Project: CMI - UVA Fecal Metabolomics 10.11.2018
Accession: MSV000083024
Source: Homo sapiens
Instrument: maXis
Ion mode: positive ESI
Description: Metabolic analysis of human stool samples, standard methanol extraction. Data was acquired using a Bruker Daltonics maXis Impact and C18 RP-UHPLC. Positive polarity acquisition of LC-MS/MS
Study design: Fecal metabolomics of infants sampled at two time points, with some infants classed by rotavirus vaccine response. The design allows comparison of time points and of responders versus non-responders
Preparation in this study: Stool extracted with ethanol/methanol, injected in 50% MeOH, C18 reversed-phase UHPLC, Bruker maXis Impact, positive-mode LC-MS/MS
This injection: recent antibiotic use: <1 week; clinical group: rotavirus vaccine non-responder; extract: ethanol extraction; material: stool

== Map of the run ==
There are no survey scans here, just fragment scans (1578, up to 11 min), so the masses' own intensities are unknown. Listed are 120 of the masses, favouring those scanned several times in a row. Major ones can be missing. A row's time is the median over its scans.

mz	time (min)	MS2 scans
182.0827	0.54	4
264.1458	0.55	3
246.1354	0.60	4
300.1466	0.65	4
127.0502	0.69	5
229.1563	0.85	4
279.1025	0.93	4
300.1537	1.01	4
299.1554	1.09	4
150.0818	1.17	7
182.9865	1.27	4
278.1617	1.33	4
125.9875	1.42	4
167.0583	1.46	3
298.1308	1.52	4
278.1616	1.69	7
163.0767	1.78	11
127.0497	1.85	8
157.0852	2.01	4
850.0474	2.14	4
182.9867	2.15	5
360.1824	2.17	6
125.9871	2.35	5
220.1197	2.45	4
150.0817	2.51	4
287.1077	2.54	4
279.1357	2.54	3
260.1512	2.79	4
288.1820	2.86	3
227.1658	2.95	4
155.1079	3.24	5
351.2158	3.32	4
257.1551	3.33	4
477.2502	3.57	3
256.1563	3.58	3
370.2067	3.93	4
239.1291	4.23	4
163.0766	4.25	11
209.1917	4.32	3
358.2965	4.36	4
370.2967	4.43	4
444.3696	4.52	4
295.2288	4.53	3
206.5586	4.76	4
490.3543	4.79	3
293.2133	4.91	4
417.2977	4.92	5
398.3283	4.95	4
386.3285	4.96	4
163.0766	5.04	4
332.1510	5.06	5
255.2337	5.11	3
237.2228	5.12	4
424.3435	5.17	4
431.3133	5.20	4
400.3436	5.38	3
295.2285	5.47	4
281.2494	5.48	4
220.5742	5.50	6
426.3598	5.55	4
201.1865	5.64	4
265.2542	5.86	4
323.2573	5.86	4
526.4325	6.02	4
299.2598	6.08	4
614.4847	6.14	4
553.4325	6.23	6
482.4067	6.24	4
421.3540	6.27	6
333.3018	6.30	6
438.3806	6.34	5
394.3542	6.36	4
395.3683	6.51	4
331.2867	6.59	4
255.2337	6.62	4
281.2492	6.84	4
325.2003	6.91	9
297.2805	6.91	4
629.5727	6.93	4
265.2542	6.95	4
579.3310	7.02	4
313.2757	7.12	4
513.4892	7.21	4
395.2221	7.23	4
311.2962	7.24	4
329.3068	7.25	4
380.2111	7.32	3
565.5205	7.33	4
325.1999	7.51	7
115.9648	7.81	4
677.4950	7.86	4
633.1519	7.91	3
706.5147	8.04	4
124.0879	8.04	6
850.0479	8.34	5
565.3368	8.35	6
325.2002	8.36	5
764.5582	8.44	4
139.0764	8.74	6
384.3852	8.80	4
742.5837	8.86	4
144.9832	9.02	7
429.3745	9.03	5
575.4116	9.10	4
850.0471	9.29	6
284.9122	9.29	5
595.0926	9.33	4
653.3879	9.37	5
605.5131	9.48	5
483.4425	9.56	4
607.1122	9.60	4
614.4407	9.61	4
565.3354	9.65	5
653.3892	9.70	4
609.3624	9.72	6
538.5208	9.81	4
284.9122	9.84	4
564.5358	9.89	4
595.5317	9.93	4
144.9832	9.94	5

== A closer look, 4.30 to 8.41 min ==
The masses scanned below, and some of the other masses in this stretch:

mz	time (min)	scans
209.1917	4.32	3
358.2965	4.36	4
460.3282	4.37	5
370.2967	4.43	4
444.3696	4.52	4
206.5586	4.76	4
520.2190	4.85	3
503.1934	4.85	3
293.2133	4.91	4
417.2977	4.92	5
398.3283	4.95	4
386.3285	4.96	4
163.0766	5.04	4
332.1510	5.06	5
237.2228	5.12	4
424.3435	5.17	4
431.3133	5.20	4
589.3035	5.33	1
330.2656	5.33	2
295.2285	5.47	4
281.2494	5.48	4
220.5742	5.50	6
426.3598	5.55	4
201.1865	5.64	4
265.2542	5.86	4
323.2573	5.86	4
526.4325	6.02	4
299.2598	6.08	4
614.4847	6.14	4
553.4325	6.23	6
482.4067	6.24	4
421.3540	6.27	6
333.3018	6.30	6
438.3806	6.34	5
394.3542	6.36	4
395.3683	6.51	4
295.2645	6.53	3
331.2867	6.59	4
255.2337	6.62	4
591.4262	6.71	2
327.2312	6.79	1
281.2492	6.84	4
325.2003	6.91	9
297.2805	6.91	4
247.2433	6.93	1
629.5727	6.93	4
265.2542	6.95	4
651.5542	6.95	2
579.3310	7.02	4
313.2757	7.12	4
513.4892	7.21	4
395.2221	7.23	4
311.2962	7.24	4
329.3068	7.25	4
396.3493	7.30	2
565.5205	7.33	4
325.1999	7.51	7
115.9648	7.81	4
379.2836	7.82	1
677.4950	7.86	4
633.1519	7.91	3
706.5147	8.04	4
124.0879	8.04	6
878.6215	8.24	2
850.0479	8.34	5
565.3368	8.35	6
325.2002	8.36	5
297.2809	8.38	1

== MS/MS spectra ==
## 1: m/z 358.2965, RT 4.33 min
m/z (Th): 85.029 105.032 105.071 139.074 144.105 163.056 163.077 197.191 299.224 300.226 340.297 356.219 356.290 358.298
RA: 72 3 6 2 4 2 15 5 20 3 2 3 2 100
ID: Peaks explained: 299.224 C17H31O4+, 197.191 C13H25O+, 163.077 C10H11O2+, 105.071 C8H9+, 85.029 C4H5O2+. Composition C20H40NO4+; not identified further. Likely class: Fatty Acyls.

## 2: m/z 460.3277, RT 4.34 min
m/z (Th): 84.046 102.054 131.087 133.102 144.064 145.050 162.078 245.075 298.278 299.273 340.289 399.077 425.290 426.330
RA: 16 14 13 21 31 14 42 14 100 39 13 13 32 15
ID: Losses from the precursor: H2O + NH3 to 425.290. By mass alone: 133.102 C10H13+, 131.087 C10H11+. No formula scored well. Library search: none.

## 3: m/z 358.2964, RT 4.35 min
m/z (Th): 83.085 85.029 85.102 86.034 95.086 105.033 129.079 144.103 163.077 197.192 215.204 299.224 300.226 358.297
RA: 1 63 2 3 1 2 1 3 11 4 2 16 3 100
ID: Lipid: CAR 13:0 (C20H39NO4, [M+H]+). The spectrum gives chain length, not branching or attachment site.

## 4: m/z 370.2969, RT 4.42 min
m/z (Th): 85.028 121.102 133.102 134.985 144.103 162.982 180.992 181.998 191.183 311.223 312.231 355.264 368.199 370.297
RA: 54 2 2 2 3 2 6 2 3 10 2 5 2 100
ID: Fragments: 311.223 C18H31O4+, 144.103 C7H14NO2+, 121.102 C9H13+, 85.028 C4H5O2+. Fragments are those of a acylcarnitine. Mass fits CAR 14:1, C21H39NO4, as [M+H]+.

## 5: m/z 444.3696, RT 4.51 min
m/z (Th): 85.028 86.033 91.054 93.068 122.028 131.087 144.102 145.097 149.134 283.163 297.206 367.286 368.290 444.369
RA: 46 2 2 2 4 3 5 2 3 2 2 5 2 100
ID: Fragments: 367.286 C22H39O4+, 149.134 C11H17+, 144.102 C7H14NO2+, 131.087 C10H11+, 85.028 C4H5O2+. Fragments are those of a acylcarnitine. Mass fits CAR 18:0;O, C25H49NO5, as [M+H]+.

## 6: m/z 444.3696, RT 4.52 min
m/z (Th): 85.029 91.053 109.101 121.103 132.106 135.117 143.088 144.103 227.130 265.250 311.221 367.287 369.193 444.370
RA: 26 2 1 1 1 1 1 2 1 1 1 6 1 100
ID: Level 3: CAR 18:0;O | C25H49NO5 | [M+H]+.

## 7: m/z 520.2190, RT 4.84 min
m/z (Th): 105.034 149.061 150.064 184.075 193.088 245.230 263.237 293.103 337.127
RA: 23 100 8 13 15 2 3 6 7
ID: Ion C26H34NO10+, likely [M+NH4]+ of C26H30O10; structure open. Likely class: Benzene and substituted derivatives.
Structure candidates for C26H30O10 [M+NH4]+, most likely first: O=C(CCC(=O)OCCOCCOC(=O)c1ccccc1)OCCOCCOC(=O)c1ccccc1 (in silico) (0.23); not listed (0.77)

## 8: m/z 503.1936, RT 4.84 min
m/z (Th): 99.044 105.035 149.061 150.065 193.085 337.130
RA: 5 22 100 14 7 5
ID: Elutes with scan 7, and the two masses fit one molecule, C26H30O10, as [M+NH4]+ there and [M+H]+ here. That would make the ion C26H31O10+.
Structure candidates for C26H30O10 [M+H]+, most likely first: O=C(CCC(=O)OCCOCCOC(=O)c1ccccc1)OCCOCCOC(=O)c1ccccc1 (in silico) (0.22); not listed (0.78)

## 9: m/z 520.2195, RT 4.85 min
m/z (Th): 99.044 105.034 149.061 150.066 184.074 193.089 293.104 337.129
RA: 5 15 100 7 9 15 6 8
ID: Assigned ions: 337.129 C17H21O7+, 193.089 C11H13O3+, 149.061 C9H9O2+, 105.034 C7H5O+. Ion C26H34NO10+, likely [M+NH4]+ of C26H30O10; structure open. Likely class: Benzene and substituted derivatives.
Structure candidates for C26H30O10 [M+NH4]+, most likely first: O=C(CCC(=O)OCCOCCOC(=O)c1ccccc1)OCCOCCOC(=O)c1ccccc1 (in silico) (0.23); not listed (0.77)

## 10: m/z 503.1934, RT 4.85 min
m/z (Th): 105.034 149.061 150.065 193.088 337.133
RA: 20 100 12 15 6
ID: Comes out with scan 7, and together they fit one molecule, C26H30O10, as [M+NH4]+ there and [M+H]+ here. That would make the ion C26H31O10+.
Structure candidates for C26H30O10 [M+H]+, most likely first: O=C(CCC(=O)OCCOCCOC(=O)c1ccccc1)OCCOCCOC(=O)c1ccccc1 (in silico) (0.22); not listed (0.78)

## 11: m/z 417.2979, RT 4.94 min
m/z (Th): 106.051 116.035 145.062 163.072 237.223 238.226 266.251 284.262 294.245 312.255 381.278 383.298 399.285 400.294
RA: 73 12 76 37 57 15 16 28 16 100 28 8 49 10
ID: Ion C21H41N2O6+, likely [M+H]+ of C21H40N2O6; structure open. Likely class: Carboxylic acids and derivatives.
Structure candidates for C21H40N2O6 [M+H]+, most likely first: CCCCCCCCCCCCCC(O)CC(=O)NCC(=O)NC(CO)C(=O)O (in silico) (0.15); CC(C)CCCCCCCCCCC(O)CC(=O)NCC(=O)NC(CO)C(=O)O (in silico) (0.06); not listed (0.79)

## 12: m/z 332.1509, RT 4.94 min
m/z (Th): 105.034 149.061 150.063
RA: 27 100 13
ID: Best structure, with high confidence: Diethylene glycol dibenzoate, O=C(OCCOCCOC(=O)c1ccccc1)c1ccccc1 (C18H18O5, [M+NH4]+). Likely class: Benzene and substituted derivatives.
Structure candidates for C18H18O5 [M+NH4]+, most likely first: Diethylene glycol dibenzoate, O=C(OCCOCCOC(=O)c1ccccc1)c1ccccc1 (0.97); not listed (0.03)

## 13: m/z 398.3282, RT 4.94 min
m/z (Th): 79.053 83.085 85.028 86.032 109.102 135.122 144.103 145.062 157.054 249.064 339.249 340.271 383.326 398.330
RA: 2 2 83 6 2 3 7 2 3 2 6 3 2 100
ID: Assigned ions: 144.103 C7H14NO2+, 85.028 C4H5O2+. Composition C23H44NO4+; not identified further. Likely class: Fatty Acyls.

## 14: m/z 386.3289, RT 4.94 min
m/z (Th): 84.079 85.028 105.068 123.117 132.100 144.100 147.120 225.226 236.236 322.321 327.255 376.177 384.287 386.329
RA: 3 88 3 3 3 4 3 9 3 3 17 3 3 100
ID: Composition C22H44NO4+; not identified further. Likely class: Fatty Acyls.

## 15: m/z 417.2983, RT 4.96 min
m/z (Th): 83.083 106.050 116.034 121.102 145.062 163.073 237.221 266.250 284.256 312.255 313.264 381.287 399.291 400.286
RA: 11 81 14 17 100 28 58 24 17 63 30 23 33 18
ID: Fragment formulas: 145.062 C5H9N2O3+, 106.050 C3H8NO3+. Ion C21H41N2O6+, likely [M+H]+ of C21H40N2O6; structure open. Likely class: Carboxylic acids and derivatives.
Structure candidates for C21H40N2O6 [M+H]+, most likely first: CCCCCCCCCCCCCC(O)CC(=O)NCC(=O)NC(CO)C(=O)O (in silico) (0.15); CC(C)CCCCCCCCCCC(O)CC(=O)NCC(=O)NC(CO)C(=O)O (in silico) (0.06); not listed (0.79)

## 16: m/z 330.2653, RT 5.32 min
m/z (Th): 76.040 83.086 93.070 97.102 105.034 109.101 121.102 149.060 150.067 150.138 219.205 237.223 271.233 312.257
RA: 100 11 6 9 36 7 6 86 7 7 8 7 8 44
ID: [M+H]+ of C18H35NO4; a weak lead is 3-hydroxyhexadecanoyl glycine, CCCCCCCCCCCCCC(O)CC(=O)NCC(=O)O or something close to it. Likely class: Carboxylic acids and derivatives.

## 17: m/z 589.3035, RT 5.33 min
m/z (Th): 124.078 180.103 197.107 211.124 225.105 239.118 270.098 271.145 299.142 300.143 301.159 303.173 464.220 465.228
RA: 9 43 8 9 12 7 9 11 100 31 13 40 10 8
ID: Fragment formulas: 303.173 C17H23N2O3+, 299.142 C17H19N2O3+, 225.105 C14H13N2O+, 180.103 C10H14NO2+. [M+H]+ of C33H40N4O6; a weak lead is C=CC1=C(C)C(Cc2[nH]c(Cc3[nH]c(C=C4NC(=O)C(C)=C4CC)c(C)c3CCC(=O)O)c(CCC(=O)O)c2C)NC1=O or something close to it. Likely class: Tetrapyrroles and derivatives.

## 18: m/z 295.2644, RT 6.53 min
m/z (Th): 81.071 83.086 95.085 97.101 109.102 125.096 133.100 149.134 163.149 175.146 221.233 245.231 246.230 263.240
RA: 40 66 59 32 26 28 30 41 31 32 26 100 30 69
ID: Losses from the precursor: CH4O to 263.240. Assigned product ions: 263.240 C18H31O+, 83.086 C6H11+. Composition C19H35O2+; not identified further.

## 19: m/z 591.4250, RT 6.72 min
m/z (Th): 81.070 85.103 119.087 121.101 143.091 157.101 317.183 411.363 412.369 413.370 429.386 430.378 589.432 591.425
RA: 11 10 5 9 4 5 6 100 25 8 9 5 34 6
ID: Losses from the precursor: C6H12O6 to 411.363. Ion formula probably C35H59O7+. A better scan would help confirm this.

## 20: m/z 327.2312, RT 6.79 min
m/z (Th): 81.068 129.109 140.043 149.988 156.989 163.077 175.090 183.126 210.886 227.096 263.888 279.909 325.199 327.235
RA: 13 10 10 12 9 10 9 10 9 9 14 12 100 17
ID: Composition C20H32NaO2+; not identified further. Another ion of the same compound would help confirm this. Some main peaks are unassigned, so the spectrum may be mixed.

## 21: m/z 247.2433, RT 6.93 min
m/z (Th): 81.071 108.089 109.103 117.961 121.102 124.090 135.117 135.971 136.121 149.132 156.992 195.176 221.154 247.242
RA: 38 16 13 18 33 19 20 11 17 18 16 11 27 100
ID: Assigned ions: 135.117 C10H15+, 121.102 C9H13+, 109.103 C8H13+, 81.071 C6H9+. Composition C18H31+; not identified further.

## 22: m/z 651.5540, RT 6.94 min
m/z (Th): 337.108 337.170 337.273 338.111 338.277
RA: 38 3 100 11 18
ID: Ion formula probably C38H76NaO6+. A better scan would help confirm this.

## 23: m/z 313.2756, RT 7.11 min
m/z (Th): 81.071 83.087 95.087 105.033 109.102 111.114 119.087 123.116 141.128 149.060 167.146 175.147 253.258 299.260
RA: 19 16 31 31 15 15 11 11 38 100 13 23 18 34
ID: Ion formula probably C19H37O3+.

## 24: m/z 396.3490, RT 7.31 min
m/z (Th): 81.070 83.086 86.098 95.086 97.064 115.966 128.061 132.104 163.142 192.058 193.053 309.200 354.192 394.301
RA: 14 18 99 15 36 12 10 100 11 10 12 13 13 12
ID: Fragments: 132.104 C6H14NO2+, 95.086 C7H11+, 86.098 C5H12N+, 83.086 C6H11+, 81.070 C6H9+. A weak lead: FA 18:1 amide of leucine, C24H45NO3, [M+H]+.

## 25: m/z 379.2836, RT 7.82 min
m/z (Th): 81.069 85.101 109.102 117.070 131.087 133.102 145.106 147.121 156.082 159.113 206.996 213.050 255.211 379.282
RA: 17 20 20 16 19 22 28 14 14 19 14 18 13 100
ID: Ion formula probably C21H40NaO4+. A better scan would help confirm this.

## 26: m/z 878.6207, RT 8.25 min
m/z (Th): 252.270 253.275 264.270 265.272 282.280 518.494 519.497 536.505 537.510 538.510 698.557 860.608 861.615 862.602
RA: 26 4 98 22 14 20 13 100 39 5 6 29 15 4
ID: Losses from the precursor: H2O to 860.608. Assigned ions: 536.505 C34H66NO3+, 264.270 C18H34N+, 252.270 C17H34N+. A weak lead: Hex2Cer 34:1;O3, C46H87NO14, [M+H]+.

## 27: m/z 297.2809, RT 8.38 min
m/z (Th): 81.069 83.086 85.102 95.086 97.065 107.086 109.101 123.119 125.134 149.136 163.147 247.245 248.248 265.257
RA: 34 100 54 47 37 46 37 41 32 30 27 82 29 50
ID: Fragments: 247.245 C18H31+, 95.086 C7H11+, 85.102 C6H13+, 83.086 C6H11+. Composition C19H37O2+; not identified further.

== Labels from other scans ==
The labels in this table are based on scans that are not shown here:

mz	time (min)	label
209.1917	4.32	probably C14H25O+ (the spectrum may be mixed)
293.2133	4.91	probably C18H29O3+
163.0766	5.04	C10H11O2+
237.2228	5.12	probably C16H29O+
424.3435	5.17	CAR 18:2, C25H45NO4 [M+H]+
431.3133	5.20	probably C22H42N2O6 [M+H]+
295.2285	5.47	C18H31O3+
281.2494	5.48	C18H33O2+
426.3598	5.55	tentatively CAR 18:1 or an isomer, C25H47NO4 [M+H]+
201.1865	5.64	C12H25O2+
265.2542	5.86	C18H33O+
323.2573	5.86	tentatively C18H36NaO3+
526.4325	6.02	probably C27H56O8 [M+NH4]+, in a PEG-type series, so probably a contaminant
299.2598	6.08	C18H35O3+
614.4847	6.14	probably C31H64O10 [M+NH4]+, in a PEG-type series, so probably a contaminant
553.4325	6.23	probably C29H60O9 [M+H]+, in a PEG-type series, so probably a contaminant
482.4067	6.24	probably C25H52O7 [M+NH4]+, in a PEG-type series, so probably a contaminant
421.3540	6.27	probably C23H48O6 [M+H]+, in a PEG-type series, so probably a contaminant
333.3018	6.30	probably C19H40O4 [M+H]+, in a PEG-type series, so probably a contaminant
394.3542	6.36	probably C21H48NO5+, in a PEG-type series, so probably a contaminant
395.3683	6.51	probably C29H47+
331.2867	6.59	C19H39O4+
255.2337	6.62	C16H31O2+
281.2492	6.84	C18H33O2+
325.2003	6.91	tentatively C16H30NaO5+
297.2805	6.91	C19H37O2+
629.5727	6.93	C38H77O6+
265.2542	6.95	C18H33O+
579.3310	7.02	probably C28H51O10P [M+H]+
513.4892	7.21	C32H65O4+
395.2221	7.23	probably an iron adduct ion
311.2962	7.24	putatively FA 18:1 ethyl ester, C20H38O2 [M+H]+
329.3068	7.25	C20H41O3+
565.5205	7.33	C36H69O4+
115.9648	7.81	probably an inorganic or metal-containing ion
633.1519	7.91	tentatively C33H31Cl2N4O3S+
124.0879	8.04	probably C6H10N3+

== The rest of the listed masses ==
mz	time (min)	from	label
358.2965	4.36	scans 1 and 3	CAR 13:0, C20H39NO4 [M+H]+
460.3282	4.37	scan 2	unknown
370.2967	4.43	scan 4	CAR 14:1, C21H39NO4 [M+H]+
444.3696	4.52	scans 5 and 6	CAR 18:0;O, C25H49NO5 [M+H]+
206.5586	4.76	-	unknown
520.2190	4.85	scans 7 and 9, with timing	probably [M+NH4]+ of the molecule that gives 503.1934 (C26H30O10)
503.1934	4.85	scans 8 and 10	probably C26H30O10 [M+H]+
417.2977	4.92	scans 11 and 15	probably C21H40N2O6 [M+H]+
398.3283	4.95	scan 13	C23H44NO4+
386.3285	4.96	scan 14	C22H44NO4+
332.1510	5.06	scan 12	Diethylene glycol dibenzoate, C18H18O5 [M+NH4]+, usually a lab contaminant
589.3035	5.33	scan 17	tentatively C=CC1=C(C)C(Cc2[nH]c(Cc3[nH]c(C=C4NC(=O)C(C)=C4CC)c(C)c3CCC(=O)O)c(CCC(=O)O)c2C)NC1=O or an isomer, C33H40N4O6 [M+H]+
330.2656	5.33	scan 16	tentatively 3-hydroxyhexadecanoyl glycine or an isomer, C18H35NO4 [M+H]+
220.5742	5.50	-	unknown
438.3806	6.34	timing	probably [M+NH4]+ of the molecule that gives 421.3540 (C23H48O6), in a PEG-type series, so probably a contaminant
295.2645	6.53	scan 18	probably C19H35O2+
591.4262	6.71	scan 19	tentatively C35H59O7+
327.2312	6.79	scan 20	probably C20H32NaO2+ (the spectrum may be mixed)
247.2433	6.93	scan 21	probably C18H31+
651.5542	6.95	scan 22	tentatively C38H76NaO6+
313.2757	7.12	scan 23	tentatively C19H37O3+
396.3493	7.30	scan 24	tentatively FA 18:1 amide of leucine, C24H45NO3 [M+H]+
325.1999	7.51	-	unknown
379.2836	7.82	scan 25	tentatively C21H40NaO4+
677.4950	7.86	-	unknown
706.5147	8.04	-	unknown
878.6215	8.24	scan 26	tentatively Hex2Cer 34:1;O3, C46H87NO14 [M+H]+
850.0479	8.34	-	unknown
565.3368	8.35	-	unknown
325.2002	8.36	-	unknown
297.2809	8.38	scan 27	probably C19H37O2+

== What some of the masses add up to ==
- At 4.85 min, 2 masses probably come from one molecule, C26H30O10: 503.1934 [M+H]+ and 520.2190 [M+NH4]+.
- At 6.27 min, 2 masses probably come from one molecule, C23H48O6, in a PEG-type series, so probably a contaminant: 421.3540 [M+H]+ and 438.3806 [M+NH4]+.